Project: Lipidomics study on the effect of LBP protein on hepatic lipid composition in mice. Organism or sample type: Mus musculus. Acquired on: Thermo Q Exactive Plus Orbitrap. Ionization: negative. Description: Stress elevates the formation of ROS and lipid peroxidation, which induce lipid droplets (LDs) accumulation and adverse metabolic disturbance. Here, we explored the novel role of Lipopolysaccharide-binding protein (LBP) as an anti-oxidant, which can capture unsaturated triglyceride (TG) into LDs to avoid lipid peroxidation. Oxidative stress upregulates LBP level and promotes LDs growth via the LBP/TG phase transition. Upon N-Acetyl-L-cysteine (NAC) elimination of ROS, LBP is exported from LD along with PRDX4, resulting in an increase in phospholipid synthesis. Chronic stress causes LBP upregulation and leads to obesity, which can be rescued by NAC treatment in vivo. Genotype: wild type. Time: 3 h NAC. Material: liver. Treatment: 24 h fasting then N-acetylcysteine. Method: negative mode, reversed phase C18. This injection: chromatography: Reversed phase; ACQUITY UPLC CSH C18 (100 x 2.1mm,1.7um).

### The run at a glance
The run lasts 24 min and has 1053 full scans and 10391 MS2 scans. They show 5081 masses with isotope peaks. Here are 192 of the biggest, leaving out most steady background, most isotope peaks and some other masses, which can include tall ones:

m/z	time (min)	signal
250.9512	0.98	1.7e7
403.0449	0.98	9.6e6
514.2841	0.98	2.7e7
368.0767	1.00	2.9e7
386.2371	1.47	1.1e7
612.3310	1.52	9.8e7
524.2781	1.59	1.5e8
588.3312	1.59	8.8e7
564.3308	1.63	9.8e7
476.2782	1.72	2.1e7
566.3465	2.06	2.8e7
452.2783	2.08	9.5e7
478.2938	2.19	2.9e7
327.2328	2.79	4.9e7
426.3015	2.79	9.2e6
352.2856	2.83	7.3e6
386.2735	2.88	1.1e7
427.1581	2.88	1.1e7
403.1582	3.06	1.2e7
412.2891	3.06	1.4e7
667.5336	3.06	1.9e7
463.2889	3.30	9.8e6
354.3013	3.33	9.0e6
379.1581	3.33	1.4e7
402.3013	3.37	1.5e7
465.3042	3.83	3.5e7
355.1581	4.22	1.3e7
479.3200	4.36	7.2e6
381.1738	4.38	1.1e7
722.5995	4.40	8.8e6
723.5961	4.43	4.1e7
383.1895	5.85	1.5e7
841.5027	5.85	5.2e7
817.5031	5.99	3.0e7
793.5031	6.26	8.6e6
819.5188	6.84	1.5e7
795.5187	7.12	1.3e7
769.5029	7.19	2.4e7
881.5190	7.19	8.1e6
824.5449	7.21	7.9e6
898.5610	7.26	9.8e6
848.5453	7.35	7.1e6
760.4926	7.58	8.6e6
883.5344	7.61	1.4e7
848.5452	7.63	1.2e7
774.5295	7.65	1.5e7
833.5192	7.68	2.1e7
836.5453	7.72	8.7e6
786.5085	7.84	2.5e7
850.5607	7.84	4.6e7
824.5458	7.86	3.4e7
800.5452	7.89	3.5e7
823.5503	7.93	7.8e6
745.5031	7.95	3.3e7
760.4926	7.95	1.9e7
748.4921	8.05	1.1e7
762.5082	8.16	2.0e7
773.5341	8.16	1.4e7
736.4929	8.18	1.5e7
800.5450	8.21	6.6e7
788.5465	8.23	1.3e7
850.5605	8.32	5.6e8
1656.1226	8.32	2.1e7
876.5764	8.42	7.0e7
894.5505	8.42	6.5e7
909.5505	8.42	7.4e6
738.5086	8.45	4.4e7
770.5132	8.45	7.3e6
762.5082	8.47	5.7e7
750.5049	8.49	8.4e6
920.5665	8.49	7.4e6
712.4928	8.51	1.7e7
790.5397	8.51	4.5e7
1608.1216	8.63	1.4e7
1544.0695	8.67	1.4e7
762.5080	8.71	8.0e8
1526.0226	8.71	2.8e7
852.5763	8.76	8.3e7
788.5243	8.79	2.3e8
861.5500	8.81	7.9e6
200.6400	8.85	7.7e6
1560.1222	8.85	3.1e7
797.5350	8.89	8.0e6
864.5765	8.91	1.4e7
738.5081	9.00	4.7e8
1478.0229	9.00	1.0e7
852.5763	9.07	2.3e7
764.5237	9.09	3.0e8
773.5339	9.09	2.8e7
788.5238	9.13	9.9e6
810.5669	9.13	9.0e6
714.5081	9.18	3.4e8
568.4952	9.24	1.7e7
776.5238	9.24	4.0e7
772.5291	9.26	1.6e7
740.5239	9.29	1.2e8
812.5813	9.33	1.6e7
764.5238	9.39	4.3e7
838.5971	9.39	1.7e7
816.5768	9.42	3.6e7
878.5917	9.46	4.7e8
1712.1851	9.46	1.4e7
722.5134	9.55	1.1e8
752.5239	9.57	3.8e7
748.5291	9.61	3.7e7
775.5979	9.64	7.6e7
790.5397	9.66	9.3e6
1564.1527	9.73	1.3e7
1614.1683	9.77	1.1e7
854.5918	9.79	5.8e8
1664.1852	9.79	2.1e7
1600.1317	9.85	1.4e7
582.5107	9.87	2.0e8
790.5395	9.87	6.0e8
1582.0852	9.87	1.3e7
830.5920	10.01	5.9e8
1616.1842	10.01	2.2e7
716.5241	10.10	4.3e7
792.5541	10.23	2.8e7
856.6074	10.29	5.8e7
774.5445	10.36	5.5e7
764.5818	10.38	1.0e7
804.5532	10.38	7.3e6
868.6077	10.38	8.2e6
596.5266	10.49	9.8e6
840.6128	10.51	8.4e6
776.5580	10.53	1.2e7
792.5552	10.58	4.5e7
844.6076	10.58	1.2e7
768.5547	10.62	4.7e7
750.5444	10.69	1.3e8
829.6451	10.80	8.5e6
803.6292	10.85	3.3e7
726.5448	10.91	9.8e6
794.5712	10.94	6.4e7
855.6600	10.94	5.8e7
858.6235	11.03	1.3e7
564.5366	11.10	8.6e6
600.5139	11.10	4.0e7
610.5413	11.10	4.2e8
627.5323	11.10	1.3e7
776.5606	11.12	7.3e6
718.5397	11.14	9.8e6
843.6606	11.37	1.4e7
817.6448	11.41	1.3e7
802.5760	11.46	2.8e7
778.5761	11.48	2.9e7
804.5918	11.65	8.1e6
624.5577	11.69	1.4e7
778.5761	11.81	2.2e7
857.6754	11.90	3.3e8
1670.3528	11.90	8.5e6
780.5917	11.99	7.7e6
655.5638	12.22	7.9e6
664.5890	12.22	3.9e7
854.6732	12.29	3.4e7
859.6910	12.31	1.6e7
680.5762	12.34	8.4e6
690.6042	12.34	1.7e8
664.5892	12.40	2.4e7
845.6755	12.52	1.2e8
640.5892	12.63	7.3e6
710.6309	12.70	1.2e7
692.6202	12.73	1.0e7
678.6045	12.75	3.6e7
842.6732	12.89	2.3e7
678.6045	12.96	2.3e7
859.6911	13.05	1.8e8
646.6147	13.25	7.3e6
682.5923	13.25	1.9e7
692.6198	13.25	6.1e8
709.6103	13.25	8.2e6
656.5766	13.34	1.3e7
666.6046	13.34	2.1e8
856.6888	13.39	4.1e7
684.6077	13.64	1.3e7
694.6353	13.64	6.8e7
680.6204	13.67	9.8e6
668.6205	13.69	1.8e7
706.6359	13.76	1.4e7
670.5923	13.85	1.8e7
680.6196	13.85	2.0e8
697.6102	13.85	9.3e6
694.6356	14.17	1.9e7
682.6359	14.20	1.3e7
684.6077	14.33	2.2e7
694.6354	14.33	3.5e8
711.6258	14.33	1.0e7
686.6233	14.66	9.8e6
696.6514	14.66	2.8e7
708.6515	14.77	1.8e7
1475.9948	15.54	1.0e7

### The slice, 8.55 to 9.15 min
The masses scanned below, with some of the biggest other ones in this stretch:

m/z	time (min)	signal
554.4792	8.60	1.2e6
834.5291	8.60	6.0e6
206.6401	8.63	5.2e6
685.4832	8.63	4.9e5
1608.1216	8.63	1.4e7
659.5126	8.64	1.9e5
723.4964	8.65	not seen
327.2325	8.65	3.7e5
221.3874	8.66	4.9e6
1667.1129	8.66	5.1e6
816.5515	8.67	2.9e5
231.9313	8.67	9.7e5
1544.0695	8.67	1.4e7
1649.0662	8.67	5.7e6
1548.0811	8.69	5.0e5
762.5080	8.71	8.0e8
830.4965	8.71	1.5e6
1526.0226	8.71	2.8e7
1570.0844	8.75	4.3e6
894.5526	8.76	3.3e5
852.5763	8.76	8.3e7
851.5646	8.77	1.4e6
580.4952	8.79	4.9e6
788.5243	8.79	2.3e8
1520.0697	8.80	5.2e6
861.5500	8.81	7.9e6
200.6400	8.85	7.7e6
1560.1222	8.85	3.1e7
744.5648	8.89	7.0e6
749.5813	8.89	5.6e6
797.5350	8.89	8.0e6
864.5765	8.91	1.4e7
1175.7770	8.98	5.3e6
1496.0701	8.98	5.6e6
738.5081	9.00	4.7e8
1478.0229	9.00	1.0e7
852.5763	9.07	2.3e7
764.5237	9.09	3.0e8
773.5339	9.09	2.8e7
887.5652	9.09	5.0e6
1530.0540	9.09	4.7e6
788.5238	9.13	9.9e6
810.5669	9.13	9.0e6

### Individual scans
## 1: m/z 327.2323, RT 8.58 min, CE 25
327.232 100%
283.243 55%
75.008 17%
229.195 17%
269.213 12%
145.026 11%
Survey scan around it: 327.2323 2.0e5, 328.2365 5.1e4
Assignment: C22H31O2-; most likely C22H32O2 as [M-H]-. No structure assigned. A better scan would help confirm this. Confidence 0.87.
Peak assignments:
  327.232: C22H31O2- (precursor)
  283.243: C21H31- (loss of CO2)
  229.195: C17H25- (loss of C5H6O2)

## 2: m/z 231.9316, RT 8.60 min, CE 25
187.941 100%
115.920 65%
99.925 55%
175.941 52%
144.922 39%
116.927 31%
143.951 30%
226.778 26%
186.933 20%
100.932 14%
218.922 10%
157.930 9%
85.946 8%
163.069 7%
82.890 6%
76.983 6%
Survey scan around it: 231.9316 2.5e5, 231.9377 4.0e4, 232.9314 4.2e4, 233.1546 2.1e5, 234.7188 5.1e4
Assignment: Reads as inorganic or metal-containing ion. Confidence 0.80.

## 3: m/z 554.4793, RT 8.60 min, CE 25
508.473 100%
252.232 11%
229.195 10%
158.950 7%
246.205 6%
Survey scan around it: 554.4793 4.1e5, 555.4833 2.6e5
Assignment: The ion is C33H64NO5-. Confidence 0.99.
Peak assignments:
  508.473: C32H62NO3- (loss of CH2O2)
  252.232: C16H30NO-
  229.195: C17H25-

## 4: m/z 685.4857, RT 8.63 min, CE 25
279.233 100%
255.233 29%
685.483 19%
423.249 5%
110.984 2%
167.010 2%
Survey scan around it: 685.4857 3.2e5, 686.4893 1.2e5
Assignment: Unknown.

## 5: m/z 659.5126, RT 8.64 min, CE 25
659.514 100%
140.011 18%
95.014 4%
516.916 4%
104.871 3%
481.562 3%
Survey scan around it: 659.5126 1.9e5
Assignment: A weak lead: PE-Cer 34:1;O2, C36H73N2O6P, [M-H]-. Confidence 0.53.
Peak assignments:
  659.514: C36H72N2O6P- (precursor)
  140.011: C2H7NO4P-
  95.014: C5H3O2-

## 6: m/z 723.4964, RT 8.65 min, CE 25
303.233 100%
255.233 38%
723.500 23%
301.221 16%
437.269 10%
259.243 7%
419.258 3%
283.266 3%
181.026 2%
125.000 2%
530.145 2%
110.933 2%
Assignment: C41H72O8P-; most likely C41H73O8P as [M-H]-. No structure assigned. Confidence 0.99. Class: Glycerophospholipids.
Chance of each structure for C41H73O8P [M-H]-:
  CCCCCC=CCC=CCC=CCC=CCCCC(=O)OC(COC(=O)CCCCCCCCCCCCCCC)COP(=O)(O)OCC, p=0.45
  CCC=CCC=CCC=CCCCCCCCC(=O)OC(COC(=O)CCCCCCCC=CCCCCCCCC)COP(=O)(O)OCC, p=0.12
  other, p=0.43
Peak assignments:
  723.500: C41H72O8P- (precursor)
  303.233: C20H31O2-
  259.243: C19H31-
  255.233: C16H31O2-

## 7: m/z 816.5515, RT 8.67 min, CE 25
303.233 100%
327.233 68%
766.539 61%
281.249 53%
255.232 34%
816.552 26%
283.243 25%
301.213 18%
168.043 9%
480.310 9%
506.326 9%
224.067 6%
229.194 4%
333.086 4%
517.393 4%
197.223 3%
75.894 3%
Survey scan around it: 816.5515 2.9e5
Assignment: C47H79NO8P-; most likely C47H80NO8P as [M-H]-. No structure assigned. Confidence 0.99. Class: Glycerophospholipids.
Chance of each structure for C47H80NO8P [M-H]-:
  CCC=CCC=CCC=CCC=CCC=CCC=CCCC(=O)OCC(COP(=O)(O)OCCN(C)C)OC(=O)CCCCCCCC=CCCCCCCCC, p=0.12
  CCC=CCC=CCC=CCC=CCC=CCC=CCCC(=O)OC(COC(=O)CCCCCCCC=CCCCCCCCC)COP(=O)(O)OCCN(C)C, p=0.09
  CCC=CCC=CCC=CCC=CCC=CCCCC(=O)OCC(COP(=O)(O)OCCN(C)C)OC(=O)CCCCCCCCCC=CCC=CCCCCC, p=0.04
  other, p=0.75
Peak assignments:
  816.552: C47H79NO8P- (precursor)
  766.539: C43H77NO8P- (loss of C4H2)
  506.326: C32H44NO4-
  480.310: C23H47NO7P-
  327.233: C22H31O2-
  303.233: C20H31O2-
  283.243: C21H31-
  281.249: C18H33O2-
  255.232: C16H31O2-
  168.043: C4H11NO4P-

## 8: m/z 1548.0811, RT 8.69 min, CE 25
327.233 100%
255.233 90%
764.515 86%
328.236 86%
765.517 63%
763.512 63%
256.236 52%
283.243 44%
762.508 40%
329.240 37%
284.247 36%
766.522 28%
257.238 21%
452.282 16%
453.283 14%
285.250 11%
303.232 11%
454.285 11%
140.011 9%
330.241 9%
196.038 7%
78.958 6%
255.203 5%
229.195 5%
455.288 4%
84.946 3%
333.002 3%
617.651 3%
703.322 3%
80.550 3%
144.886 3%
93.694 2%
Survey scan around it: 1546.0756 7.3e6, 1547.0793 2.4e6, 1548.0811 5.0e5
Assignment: Best ion formula, uncertain: C84H157O20P2-. Another ion of the same compound would help confirm this. Some main peaks are unassigned, so the spectrum may be mixed.

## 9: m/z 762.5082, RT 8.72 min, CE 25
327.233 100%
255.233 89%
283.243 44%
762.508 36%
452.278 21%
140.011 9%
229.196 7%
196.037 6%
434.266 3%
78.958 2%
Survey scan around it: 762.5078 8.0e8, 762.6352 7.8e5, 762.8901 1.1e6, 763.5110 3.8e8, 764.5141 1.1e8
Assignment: phosphatidylethanolamine; PE 16:0_22:6; C43H74NO8P; [M-H]-.
Peak assignments:
  762.508: C43H73NO8P- (precursor)
  452.278: C21H43NO7P-
  327.233: C22H31O2-
  283.243: C21H31-
  255.233: C16H31O2-
  229.196: C17H25-
  196.037: C5H11NO5P-
  140.011: C2H7NO4P-

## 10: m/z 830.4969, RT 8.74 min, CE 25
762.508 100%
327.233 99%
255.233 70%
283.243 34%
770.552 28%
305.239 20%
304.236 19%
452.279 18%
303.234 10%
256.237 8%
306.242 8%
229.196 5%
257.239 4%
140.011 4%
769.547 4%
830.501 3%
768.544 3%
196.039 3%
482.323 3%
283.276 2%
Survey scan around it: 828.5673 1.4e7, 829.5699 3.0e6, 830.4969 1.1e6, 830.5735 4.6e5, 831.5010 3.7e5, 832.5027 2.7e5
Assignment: Comes out with scan 9, and together they fit one molecule, C43H74NO8P, as [M-H]- there and [M-H+HCOONa]- here. Likely the lipid PE 38:6 (C43H74NO8P, [M-H+HCOONa]-). Another ion of the same compound would help confirm this. Confidence 0.88.
Peak assignments:
  830.501: C44H74NNaO10P- (precursor)
  762.508: C43H73NO8P- (loss of CHNaO2)
  452.279: C28H38NO4-
  327.233: C22H31O2-
  283.243: C21H31-
  255.233: C16H31O2-
  229.196: C17H25-

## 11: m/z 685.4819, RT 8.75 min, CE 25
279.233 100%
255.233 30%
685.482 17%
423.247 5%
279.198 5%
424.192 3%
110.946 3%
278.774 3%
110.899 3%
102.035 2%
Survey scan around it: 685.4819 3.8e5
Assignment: C38H70O8P-; most likely C38H71O8P as [M-H]-. No structure assigned. Confidence 0.97.
Chance of each structure for C38H71O8P [M-H]-:
  CCCCCC=CCC=CCCCCCCCC(=O)OCC(COP(=O)(O)OC)OC(=O)CCCCCCCCCCCCCCC (in silico), p=0.13
  CCCCCCC=CCCCCCCCC(=O)OCC(COP(=O)(O)OC)OC(=O)CCCCCCCC=CCCCCCCCC, p=0.11
  CCCCCCCC=CCCCCCCCC(=O)OCC(COP(=O)(O)OC)OC(=O)CCCCCCCC=CCCCCCCC, p=0.04
  other, p=0.72
Peak assignments:
  685.482: C38H70O8P- (precursor)
  279.233: C18H31O2-
  255.233: C16H31O2-

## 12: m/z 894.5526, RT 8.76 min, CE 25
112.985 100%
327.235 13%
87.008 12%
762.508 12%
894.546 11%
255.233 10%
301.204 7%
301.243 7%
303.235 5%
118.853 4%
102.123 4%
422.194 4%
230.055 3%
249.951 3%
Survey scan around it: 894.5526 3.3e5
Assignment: The ion is C48H81NO12P-. A better scan would help confirm this. Some main peaks are unassigned, so the spectrum may be mixed.

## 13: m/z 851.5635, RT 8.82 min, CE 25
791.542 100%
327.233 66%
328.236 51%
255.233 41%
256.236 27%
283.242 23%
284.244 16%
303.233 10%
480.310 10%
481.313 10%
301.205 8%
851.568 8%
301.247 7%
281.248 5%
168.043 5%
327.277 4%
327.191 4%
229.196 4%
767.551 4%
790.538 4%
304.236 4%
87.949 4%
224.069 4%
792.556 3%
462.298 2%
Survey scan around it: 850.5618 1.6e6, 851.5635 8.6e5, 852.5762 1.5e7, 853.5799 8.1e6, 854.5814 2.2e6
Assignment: The ion is C47H81NO10P-. The selected precursor is its M+1 isotope peak.

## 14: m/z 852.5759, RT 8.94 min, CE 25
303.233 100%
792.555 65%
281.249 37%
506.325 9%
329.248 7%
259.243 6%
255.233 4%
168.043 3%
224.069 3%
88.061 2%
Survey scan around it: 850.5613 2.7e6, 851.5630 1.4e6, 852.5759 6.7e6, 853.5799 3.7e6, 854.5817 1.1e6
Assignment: [M+HCOO]- of PC 18:1_20:4, C46H82NO8P (rule-based lipid annotation).
Peak assignments:
  792.555: C45H79NO8P- (loss of C2H4O2)
  506.325: C25H49NO7P-
  329.248: C22H33O2-
  303.233: C20H31O2-
  281.249: C18H33O2-
  259.243: C19H31-

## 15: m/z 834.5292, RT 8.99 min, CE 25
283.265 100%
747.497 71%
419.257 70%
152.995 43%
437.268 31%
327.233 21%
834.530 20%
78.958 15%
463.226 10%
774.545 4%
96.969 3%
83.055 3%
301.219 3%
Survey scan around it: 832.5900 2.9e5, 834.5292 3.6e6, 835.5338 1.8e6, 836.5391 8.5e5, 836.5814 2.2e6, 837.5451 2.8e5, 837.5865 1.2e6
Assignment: Fragments are those of a phosphatidylserine. Mass fits PS 18:0_22:6, C46H78NO10P, as [M-H]-.
Peak assignments:
  834.530: C46H77NO10P- (precursor)
  747.497: C43H72O8P- (loss of C3H5NO2)
  463.226: C25H36O6P-
  437.268: C21H42O7P-
  419.257: C21H40O6P-
  327.233: C22H31O2-
  283.265: C18H35O2-
  152.995: C3H6O5P-

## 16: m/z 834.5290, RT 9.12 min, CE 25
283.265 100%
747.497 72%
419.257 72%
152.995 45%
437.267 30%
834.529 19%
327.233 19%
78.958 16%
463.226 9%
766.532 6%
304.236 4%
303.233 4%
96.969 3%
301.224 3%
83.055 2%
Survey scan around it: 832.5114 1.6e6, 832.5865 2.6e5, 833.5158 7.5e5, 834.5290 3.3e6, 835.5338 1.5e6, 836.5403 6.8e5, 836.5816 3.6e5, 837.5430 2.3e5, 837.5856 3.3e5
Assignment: [M-H]- of PS 18:0_22:6, C46H78NO10P (rule-based lipid annotation).
Peak assignments:
  834.529: C46H77NO10P- (precursor)
  747.497: C43H72O8P- (loss of C3H5NO2)
  463.226: C25H36O6P-
  437.267: C21H42O7P-
  419.257: C21H40O6P-
  327.233: C22H31O2-
  283.265: C18H35O2-
  152.995: C3H6O5P-

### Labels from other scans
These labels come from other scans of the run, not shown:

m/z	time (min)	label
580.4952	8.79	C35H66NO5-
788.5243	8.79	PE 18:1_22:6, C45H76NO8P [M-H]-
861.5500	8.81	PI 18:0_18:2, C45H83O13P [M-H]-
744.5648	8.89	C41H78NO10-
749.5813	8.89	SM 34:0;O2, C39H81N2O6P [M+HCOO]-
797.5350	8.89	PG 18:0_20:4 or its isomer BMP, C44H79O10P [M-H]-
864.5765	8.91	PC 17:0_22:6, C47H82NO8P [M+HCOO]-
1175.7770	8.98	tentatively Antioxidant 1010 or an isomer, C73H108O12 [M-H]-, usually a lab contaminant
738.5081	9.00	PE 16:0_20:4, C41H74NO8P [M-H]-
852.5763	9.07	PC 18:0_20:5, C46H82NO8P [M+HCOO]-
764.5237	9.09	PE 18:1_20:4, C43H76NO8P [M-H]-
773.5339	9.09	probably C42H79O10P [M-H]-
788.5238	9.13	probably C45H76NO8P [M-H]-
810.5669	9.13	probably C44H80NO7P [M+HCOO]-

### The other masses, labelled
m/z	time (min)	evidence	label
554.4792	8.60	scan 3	C33H64NO5-
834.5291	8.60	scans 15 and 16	PS 18:0_22:6, C46H78NO10P [M-H]-
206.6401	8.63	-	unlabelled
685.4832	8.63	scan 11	probably C38H71O8P [M-H]-
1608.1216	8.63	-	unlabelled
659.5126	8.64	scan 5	tentatively PE-Cer 34:1;O2, C36H73N2O6P [M-H]-
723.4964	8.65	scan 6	probably C41H73O8P [M-H]- (not in the survey scan, so doubtful)
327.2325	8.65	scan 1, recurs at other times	probably C22H32O2 [M-H]- (perhaps background, or a peak's tail)
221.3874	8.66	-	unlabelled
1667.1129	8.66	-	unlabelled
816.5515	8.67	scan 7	probably C47H80NO8P [M-H]-
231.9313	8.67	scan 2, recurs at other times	probably an inorganic or metal-containing ion (perhaps background, or a peak's tail)
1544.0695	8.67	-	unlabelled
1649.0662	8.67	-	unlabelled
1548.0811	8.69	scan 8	tentatively C84H157O20P2- (the spectrum may be mixed)
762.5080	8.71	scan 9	PE 16:0_22:6, C43H74NO8P [M-H]-
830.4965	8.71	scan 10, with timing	probably [M-H+HCOONa]- of the molecule that gives 762.5080 (PE 16:0_22:6)
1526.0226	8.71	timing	probably [2M-H]- of the molecule that gives 762.5080 (PE 16:0_22:6)
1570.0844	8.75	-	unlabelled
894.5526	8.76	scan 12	probably C48H81NO12P- (the spectrum may be mixed)
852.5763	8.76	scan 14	PC 18:1_20:4, C46H82NO8P [M+HCOO]-
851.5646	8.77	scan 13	perhaps an isotope peak of C47H81NO10P-
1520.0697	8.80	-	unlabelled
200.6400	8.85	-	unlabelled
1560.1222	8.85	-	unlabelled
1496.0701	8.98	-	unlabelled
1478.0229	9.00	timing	probably [2M-H]- of the molecule that gives 738.5081 (PE 16:0_20:4)
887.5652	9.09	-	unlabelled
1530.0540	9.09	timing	probably [2M-H]- of the molecule that gives 764.5237 (PE 18:1_20:4)

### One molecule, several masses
- At 8.71 min, 3 masses probably come from one molecule, PE 16:0_22:6 (C43H74NO8P): 762.5080 [M-H]-, 830.4965 [M-H+HCOONa]- and 1526.0226 [2M-H]-.
- At 9.00 min, 2 masses probably come from one molecule, PE 16:0_20:4 (C41H74NO8P): 738.5081 [M-H]- and 1478.0229 [2M-H]-.
- At 9.09 min, 2 masses probably come from one molecule, PE 18:1_20:4 (C43H76NO8P): 764.5237 [M-H]- and 1530.0540 [2M-H]-.